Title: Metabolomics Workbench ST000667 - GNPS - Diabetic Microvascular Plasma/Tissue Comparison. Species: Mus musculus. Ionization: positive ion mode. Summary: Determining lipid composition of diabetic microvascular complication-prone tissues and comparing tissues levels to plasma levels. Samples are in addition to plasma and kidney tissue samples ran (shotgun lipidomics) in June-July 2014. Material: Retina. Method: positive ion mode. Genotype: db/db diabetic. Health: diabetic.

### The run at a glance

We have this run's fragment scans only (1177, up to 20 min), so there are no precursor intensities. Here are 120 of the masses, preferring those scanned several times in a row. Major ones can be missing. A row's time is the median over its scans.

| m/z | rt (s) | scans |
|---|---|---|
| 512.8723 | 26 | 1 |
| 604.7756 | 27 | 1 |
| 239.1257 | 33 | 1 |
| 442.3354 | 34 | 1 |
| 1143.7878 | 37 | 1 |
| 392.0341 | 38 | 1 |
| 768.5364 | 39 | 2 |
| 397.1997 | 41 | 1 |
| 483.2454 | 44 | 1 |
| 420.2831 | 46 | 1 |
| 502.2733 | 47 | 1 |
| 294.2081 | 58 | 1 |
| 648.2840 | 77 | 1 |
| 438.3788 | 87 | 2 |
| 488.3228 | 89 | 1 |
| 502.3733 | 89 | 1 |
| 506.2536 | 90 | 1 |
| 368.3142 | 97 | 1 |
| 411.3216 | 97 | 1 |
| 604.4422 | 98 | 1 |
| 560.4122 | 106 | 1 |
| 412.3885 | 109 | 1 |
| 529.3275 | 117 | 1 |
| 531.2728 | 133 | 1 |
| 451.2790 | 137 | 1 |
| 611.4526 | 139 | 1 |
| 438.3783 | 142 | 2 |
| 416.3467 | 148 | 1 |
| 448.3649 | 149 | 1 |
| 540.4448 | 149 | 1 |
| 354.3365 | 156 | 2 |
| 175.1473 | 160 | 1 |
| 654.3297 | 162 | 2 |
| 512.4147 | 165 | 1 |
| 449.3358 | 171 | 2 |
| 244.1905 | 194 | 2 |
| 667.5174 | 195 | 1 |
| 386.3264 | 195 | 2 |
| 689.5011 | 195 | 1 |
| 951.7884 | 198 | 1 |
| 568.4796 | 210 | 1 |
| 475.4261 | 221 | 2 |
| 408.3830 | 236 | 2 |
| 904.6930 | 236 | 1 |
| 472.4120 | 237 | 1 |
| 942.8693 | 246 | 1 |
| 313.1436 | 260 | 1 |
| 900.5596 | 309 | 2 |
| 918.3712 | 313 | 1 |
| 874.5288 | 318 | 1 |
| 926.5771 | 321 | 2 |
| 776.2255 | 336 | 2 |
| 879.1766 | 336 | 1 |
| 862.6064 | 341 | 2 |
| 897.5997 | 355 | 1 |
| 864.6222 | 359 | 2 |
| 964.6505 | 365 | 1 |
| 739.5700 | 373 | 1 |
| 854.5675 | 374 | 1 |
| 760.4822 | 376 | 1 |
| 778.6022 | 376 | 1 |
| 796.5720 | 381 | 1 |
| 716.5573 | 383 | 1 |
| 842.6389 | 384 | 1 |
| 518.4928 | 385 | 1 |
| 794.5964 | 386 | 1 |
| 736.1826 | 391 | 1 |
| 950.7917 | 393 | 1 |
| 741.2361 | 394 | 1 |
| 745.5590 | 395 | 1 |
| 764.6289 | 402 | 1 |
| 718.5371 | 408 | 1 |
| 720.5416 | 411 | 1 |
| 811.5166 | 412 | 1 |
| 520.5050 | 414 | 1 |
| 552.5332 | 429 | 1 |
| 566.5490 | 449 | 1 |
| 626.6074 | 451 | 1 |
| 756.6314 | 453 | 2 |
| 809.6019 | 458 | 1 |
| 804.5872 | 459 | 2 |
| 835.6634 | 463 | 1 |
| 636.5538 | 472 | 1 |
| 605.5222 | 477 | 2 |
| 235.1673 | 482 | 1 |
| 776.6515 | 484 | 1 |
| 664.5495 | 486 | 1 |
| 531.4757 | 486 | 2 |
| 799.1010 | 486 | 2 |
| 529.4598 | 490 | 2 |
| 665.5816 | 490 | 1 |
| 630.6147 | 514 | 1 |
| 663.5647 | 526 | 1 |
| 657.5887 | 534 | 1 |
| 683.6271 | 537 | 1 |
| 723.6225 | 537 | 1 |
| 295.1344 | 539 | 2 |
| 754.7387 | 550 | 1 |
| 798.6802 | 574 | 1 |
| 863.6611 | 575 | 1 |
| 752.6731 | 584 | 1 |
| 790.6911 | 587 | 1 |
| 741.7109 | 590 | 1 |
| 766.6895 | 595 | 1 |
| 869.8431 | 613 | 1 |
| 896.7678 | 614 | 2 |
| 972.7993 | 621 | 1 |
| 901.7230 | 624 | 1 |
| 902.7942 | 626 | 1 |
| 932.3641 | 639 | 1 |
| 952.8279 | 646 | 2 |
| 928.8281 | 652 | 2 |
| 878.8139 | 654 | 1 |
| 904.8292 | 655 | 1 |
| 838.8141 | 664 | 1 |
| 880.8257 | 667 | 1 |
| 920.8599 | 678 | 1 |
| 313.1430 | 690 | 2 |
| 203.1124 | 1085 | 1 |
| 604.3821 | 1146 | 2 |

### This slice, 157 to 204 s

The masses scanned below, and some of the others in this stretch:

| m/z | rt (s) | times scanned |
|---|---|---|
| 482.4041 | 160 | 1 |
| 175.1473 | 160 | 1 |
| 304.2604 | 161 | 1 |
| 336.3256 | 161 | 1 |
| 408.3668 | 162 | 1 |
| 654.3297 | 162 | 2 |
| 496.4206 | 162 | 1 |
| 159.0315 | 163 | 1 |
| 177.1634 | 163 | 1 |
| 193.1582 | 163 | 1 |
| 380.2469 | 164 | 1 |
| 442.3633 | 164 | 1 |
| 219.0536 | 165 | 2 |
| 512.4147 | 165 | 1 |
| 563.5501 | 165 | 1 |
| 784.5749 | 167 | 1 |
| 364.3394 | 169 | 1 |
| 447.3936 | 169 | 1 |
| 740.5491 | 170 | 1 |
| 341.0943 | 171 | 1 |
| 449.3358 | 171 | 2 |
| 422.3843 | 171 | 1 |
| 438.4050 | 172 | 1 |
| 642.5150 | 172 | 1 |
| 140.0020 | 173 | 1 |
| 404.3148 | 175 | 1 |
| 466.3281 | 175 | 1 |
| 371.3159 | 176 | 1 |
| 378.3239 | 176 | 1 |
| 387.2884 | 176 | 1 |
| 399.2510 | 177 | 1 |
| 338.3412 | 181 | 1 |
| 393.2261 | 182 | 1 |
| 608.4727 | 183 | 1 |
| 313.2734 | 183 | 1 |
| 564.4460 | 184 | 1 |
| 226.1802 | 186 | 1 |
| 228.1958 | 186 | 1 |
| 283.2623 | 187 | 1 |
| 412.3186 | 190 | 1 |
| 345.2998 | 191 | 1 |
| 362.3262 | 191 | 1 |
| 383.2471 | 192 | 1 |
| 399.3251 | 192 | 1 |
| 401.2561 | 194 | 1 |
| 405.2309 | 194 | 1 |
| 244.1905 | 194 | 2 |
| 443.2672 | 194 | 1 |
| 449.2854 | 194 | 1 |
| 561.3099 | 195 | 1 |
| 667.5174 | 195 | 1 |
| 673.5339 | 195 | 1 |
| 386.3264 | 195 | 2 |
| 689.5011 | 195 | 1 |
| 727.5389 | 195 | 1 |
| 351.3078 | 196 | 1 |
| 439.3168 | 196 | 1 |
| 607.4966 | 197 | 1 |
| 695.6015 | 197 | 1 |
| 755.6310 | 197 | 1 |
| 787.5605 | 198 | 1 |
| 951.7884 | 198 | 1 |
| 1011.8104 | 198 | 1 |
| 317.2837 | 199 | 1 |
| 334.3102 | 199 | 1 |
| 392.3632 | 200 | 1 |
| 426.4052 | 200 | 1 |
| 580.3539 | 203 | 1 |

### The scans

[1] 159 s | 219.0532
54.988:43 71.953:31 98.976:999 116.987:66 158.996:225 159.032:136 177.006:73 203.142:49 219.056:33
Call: Reads as metal adduct ion.

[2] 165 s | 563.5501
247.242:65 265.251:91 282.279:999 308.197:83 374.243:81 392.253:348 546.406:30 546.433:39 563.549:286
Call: Likely the lipid FA 18:1 amide (C18H35NO, [2M+H]+). Another ion of the same compound would help confirm this.
Peaks:
- 247.242 = C18H31+
- 282.279 = C18H36NO+
- 563.549 = C36H71N2O2+ precursor

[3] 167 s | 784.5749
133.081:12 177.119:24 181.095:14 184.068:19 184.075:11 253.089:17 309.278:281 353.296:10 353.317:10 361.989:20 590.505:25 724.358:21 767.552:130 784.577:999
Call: C40H82NO13+; most likely C40H78O13 as [M+NH4]+. No structure assigned.
Peaks:
- 309.278 = C20H37O2+
- 767.552 = C40H79O13+
- 784.577 = C40H82NO13+ precursor
Candidates for C40H78O13 [M+NH4]+, with the chance of each:
- CCCCCCCCC=CCCCCCCCC(=O)OCCOCCOCCOCCOCCOCCOCCOCCOCCOCCOCCO (in silico) 0.18
- none of these 0.82

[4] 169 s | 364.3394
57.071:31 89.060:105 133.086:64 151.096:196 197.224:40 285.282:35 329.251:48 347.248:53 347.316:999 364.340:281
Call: [M+NH4]+ of C20H42O4; a weak lead is 2-[2-(2-tetradecoxyethoxy)ethoxy]ethanol, CCCCCCCCCCCCCCOCCOCCOCCO or something close to it. Likely class: Organooxygen compounds.
Peaks:
- 151.096 = C6H15O4+
- 347.316 = C20H43O4+
- 364.340 = C20H46NO4+ precursor

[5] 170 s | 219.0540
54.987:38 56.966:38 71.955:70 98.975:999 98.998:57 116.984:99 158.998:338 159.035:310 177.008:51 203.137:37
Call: Reads as metal adduct ion.

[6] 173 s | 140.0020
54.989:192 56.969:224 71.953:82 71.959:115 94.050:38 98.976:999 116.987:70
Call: Reads as inorganic or metal-containing ion.

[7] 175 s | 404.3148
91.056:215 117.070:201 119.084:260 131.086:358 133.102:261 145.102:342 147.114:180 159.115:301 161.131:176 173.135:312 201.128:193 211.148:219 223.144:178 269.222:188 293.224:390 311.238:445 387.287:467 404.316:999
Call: Composition C25H42NO3+; not identified further. A better scan would help confirm this.

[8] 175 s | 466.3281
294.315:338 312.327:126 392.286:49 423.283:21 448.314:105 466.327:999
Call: Composition C23H49NO6P+; not identified further. A better scan would help confirm this.
Peaks:
- 294.315 = C20H40N+
- 312.327 = C20H42NO+
- 466.327 = C23H49NO6P+ precursor

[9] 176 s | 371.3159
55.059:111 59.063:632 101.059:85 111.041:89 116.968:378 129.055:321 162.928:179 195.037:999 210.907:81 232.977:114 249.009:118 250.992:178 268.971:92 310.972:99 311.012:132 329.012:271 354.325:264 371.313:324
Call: Reads as siloxane background ion. A better scan would help confirm this.

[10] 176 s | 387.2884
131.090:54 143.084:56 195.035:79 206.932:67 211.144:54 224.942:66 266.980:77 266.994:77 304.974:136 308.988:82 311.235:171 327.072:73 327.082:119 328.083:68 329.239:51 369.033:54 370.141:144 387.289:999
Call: Tentative composition C25H39O3+.

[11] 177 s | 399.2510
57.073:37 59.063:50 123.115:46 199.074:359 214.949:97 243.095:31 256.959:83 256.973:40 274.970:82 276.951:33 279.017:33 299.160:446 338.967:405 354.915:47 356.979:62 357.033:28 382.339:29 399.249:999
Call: [M+H]+ of C18H39O7P: Tri(butoxyethyl)phosphate, CCCCOCCOP(=O)(OCCOCCCC)OCCOCCCC, or an isomer much like it.

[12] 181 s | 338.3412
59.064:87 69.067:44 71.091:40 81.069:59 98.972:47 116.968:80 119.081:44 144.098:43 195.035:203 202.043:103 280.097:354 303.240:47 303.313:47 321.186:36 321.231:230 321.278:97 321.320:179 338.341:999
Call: Tentative composition C22H44NO+. This spectrum alone may not be enough to confirm it.

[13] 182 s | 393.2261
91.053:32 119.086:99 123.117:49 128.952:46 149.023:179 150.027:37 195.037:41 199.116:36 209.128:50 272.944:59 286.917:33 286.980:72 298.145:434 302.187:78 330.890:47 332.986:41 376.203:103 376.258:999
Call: Tentative composition C22H33O6+. This spectrum alone may not be enough to confirm it.

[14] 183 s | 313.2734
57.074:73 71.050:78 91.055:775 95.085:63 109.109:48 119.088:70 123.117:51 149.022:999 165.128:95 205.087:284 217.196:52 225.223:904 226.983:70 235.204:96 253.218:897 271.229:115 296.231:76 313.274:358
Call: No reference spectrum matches. No formula scored well. Small ions: 123.117 C9H15+, 95.085 C7H11+, 91.055 C7H7+. Possible markers: 91.055 (benzyl or tropylium).

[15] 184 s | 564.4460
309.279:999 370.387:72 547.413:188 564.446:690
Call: [M+NH4]+ of C30H58O8; a weak lead is CCCCCCCCC=CCCCCCCCC(=O)OCCOCCOCCOCCOCCOCCO or something close to it. A better scan would help confirm this.
Peaks:
- 309.279 = C20H37O2+
- 564.446 = C30H62NO8+ precursor

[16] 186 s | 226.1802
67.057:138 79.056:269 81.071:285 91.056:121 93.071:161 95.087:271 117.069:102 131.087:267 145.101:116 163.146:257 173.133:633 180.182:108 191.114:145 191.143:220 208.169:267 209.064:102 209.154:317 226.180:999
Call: Composition C13H24NO2+; not identified further. A better scan would help confirm this.

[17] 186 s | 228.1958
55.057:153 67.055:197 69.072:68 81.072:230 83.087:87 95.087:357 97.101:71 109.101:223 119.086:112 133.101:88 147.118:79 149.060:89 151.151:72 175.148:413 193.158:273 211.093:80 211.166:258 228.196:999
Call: Composition C13H26NO2+; not identified further.

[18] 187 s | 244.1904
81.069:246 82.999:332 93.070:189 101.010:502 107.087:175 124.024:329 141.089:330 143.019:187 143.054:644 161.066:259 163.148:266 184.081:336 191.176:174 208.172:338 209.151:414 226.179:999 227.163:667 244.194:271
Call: Composition C13H26NO3+; not identified further. A better scan would help confirm this.

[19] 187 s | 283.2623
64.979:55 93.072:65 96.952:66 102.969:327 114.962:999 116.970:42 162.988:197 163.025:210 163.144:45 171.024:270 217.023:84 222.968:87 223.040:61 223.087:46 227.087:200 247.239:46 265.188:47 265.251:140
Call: Tentative composition C18H35O2+. Some main peaks are unassigned, so the spectrum may be mixed.

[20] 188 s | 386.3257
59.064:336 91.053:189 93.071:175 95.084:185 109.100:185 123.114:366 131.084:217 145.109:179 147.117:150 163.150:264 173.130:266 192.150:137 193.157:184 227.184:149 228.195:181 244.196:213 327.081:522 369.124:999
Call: Tentative composition C22H44NO4+.

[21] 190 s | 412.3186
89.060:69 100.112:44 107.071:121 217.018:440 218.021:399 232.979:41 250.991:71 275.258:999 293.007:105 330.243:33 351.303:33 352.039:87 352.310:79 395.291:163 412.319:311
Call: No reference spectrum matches. No formula scored well. Small ions: 107.071 C4H11O3+, 89.060 C4H9O2+.

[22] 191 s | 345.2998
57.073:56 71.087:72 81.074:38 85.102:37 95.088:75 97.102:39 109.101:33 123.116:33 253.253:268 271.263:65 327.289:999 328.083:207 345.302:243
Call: Tentatively the lipid MG 17:0 (C20H40O4, [M+H]+).
Peaks:
- 253.253 = C17H33O+
- 271.263 = C17H35O2+
- 327.289 = C20H39O3+
- 345.302 = C20H41O4+ precursor

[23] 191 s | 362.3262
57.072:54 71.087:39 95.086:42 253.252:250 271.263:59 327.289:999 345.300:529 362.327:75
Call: Comes out with scan 22, and together they fit one molecule, C20H40O4, as [M+H]+ there and [M+NH4]+ here. Likely the lipid MG 17:0 (C20H40O4, [M+NH4]+).
Peaks:
- 95.086 = C7H11+
- 253.252 = C17H33O+
- 271.263 = C17H35O2+
- 327.289 = C20H39O3+
- 345.300 = C20H41O4+
- 362.327 = C20H44NO4+ precursor

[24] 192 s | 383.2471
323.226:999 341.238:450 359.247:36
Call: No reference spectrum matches. No formula scored well. Mass differences fit C2H2O to 341.238, C2H4O2 to 323.226.

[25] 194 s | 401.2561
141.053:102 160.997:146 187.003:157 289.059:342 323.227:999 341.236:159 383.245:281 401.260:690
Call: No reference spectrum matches. No formula scored well. Mass differences fit H2O to 383.245, C2H4O2 to 341.236.

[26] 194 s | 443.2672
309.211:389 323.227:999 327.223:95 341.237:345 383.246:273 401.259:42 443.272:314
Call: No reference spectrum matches. Tentative formulas, best first: C21H39N4O4S+, score 0.10. Mass differences fit C2H4O2 to 383.246.

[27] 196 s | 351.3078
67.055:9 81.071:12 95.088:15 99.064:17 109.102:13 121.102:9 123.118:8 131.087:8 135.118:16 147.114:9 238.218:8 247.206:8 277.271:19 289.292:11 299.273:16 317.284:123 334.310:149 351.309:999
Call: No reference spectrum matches. No formula scored well. Small ions: 135.118 C10H15+, 121.102 C9H13+, 67.055 C5H7+.

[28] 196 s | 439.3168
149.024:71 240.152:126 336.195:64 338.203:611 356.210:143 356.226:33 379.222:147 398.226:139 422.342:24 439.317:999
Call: Composition C27H44NaO3+; not identified further. Another ion of the same compound would help confirm this.

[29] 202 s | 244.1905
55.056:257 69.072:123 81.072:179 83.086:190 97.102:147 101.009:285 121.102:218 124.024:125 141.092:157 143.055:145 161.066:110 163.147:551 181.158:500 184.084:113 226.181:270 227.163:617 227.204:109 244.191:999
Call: Composition C13H26NO3+; not identified further. A better scan would help confirm this.
Peaks:
- 83.086 = C6H11+
- 97.102 = C7H13+
- 121.102 = C9H13+
- 163.147 = C12H19+
- 181.158 = C12H21O+
- 226.181 = C13H24NO2+
- 227.163 = C13H23O3+
- 244.191 = C13H26NO3+ precursor

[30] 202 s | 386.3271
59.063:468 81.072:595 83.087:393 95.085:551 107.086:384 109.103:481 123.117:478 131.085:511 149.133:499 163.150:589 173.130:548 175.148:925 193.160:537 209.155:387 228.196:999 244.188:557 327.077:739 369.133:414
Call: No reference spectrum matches. No formula scored well. Small ions: 149.133 C11H17+, 131.085 C10H11+, 123.117 C9H15+, 107.086 C8H11+, 95.085 C7H11+.

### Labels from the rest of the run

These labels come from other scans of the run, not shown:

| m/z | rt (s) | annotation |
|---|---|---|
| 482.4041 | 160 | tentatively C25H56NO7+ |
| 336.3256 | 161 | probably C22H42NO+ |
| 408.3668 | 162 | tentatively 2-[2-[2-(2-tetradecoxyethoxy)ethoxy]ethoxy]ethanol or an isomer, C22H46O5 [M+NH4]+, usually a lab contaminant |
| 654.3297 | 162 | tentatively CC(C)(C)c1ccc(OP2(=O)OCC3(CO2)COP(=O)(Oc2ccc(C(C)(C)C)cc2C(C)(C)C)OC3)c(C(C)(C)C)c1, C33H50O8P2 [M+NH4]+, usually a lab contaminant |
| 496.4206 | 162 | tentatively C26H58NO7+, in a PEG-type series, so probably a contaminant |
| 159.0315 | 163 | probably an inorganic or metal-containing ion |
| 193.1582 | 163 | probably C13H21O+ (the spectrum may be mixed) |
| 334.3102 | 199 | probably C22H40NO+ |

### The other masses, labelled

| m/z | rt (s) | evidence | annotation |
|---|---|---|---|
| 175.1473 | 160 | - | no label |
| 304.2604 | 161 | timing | probably [M+Na]+ of the molecule that gives 563.5501 (likely FA 18:1 amide), usually a lab contaminant |
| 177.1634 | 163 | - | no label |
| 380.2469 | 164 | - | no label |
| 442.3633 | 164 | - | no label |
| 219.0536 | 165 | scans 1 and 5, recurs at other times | probably a metal adduct ion (perhaps background, or a peak's tail) |
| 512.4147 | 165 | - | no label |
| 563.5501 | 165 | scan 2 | likely FA 18:1 amide, C18H35NO [2M+H]+, usually a lab contaminant |
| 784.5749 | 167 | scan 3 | probably C40H78O13 [M+NH4]+ |
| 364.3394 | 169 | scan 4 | tentatively 2-[2-(2-tetradecoxyethoxy)ethoxy]ethanol or an isomer, C20H42O4 [M+NH4]+, usually a lab contaminant |
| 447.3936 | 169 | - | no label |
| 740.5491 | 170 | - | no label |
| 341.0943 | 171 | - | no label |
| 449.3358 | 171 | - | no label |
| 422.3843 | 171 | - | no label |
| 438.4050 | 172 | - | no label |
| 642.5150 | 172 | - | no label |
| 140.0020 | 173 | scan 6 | probably an inorganic or metal-containing ion |
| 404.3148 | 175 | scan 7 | probably C25H42NO3+ |
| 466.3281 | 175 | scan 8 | probably C23H49NO6P+ |
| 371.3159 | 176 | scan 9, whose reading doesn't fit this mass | no label |
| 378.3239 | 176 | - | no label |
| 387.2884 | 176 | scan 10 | tentatively C25H39O3+ |
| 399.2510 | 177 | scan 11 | likely Tri(butoxyethyl)phosphate or an isomer, C18H39O7P [M+H]+, usually a lab contaminant |
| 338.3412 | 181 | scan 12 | tentatively C22H44NO+ |
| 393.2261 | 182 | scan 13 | tentatively C22H33O6+ |
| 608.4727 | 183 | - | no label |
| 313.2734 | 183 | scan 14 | no label |
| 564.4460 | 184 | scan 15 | tentatively CCCCCCCCC=CCCCCCCCC(=O)OCCOCCOCCOCCOCCOCCO or an isomer, C30H58O8 [M+NH4]+, usually a lab contaminant |
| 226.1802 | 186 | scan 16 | probably C13H24NO2+ |
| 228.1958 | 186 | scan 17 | probably C13H26NO2+ |
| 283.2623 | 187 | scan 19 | tentatively C18H35O2+ (the spectrum may be mixed) |
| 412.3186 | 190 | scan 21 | no label |
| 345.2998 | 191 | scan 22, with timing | probably [M+H]+ of the molecule that gives 362.3262 (likely MG 17:0) |
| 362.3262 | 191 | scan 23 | likely MG 17:0, C20H40O4 [M+NH4]+ |
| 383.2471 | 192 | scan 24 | no label |
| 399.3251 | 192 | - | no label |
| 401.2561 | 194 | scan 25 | no label |
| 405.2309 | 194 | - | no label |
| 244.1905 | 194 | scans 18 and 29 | probably C13H26NO3+ |
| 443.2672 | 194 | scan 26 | no label |
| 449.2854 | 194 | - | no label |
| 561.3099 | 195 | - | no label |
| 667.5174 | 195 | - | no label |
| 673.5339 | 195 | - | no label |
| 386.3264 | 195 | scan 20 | tentatively C22H44NO4+ |
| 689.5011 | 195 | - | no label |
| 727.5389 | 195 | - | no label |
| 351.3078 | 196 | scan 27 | no label |
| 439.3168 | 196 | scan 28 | probably C27H44NaO3+ |
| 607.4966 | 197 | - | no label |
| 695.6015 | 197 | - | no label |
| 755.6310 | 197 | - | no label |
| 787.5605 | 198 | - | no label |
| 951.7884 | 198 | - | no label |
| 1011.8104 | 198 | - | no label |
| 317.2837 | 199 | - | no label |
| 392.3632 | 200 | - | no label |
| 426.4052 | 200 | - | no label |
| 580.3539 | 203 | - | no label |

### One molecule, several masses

- At 165 s, 2 masses probably come from one molecule, likely FA 18:1 amide (C18H35NO), usually a lab contaminant: 563.5501 [2M+H]+ and 304.2604 [M+Na]+.
- At 191 s, 2 masses probably come from one molecule, likely MG 17:0 (C20H40O4): 362.3262 [M+NH4]+ and 345.2998 [M+H]+.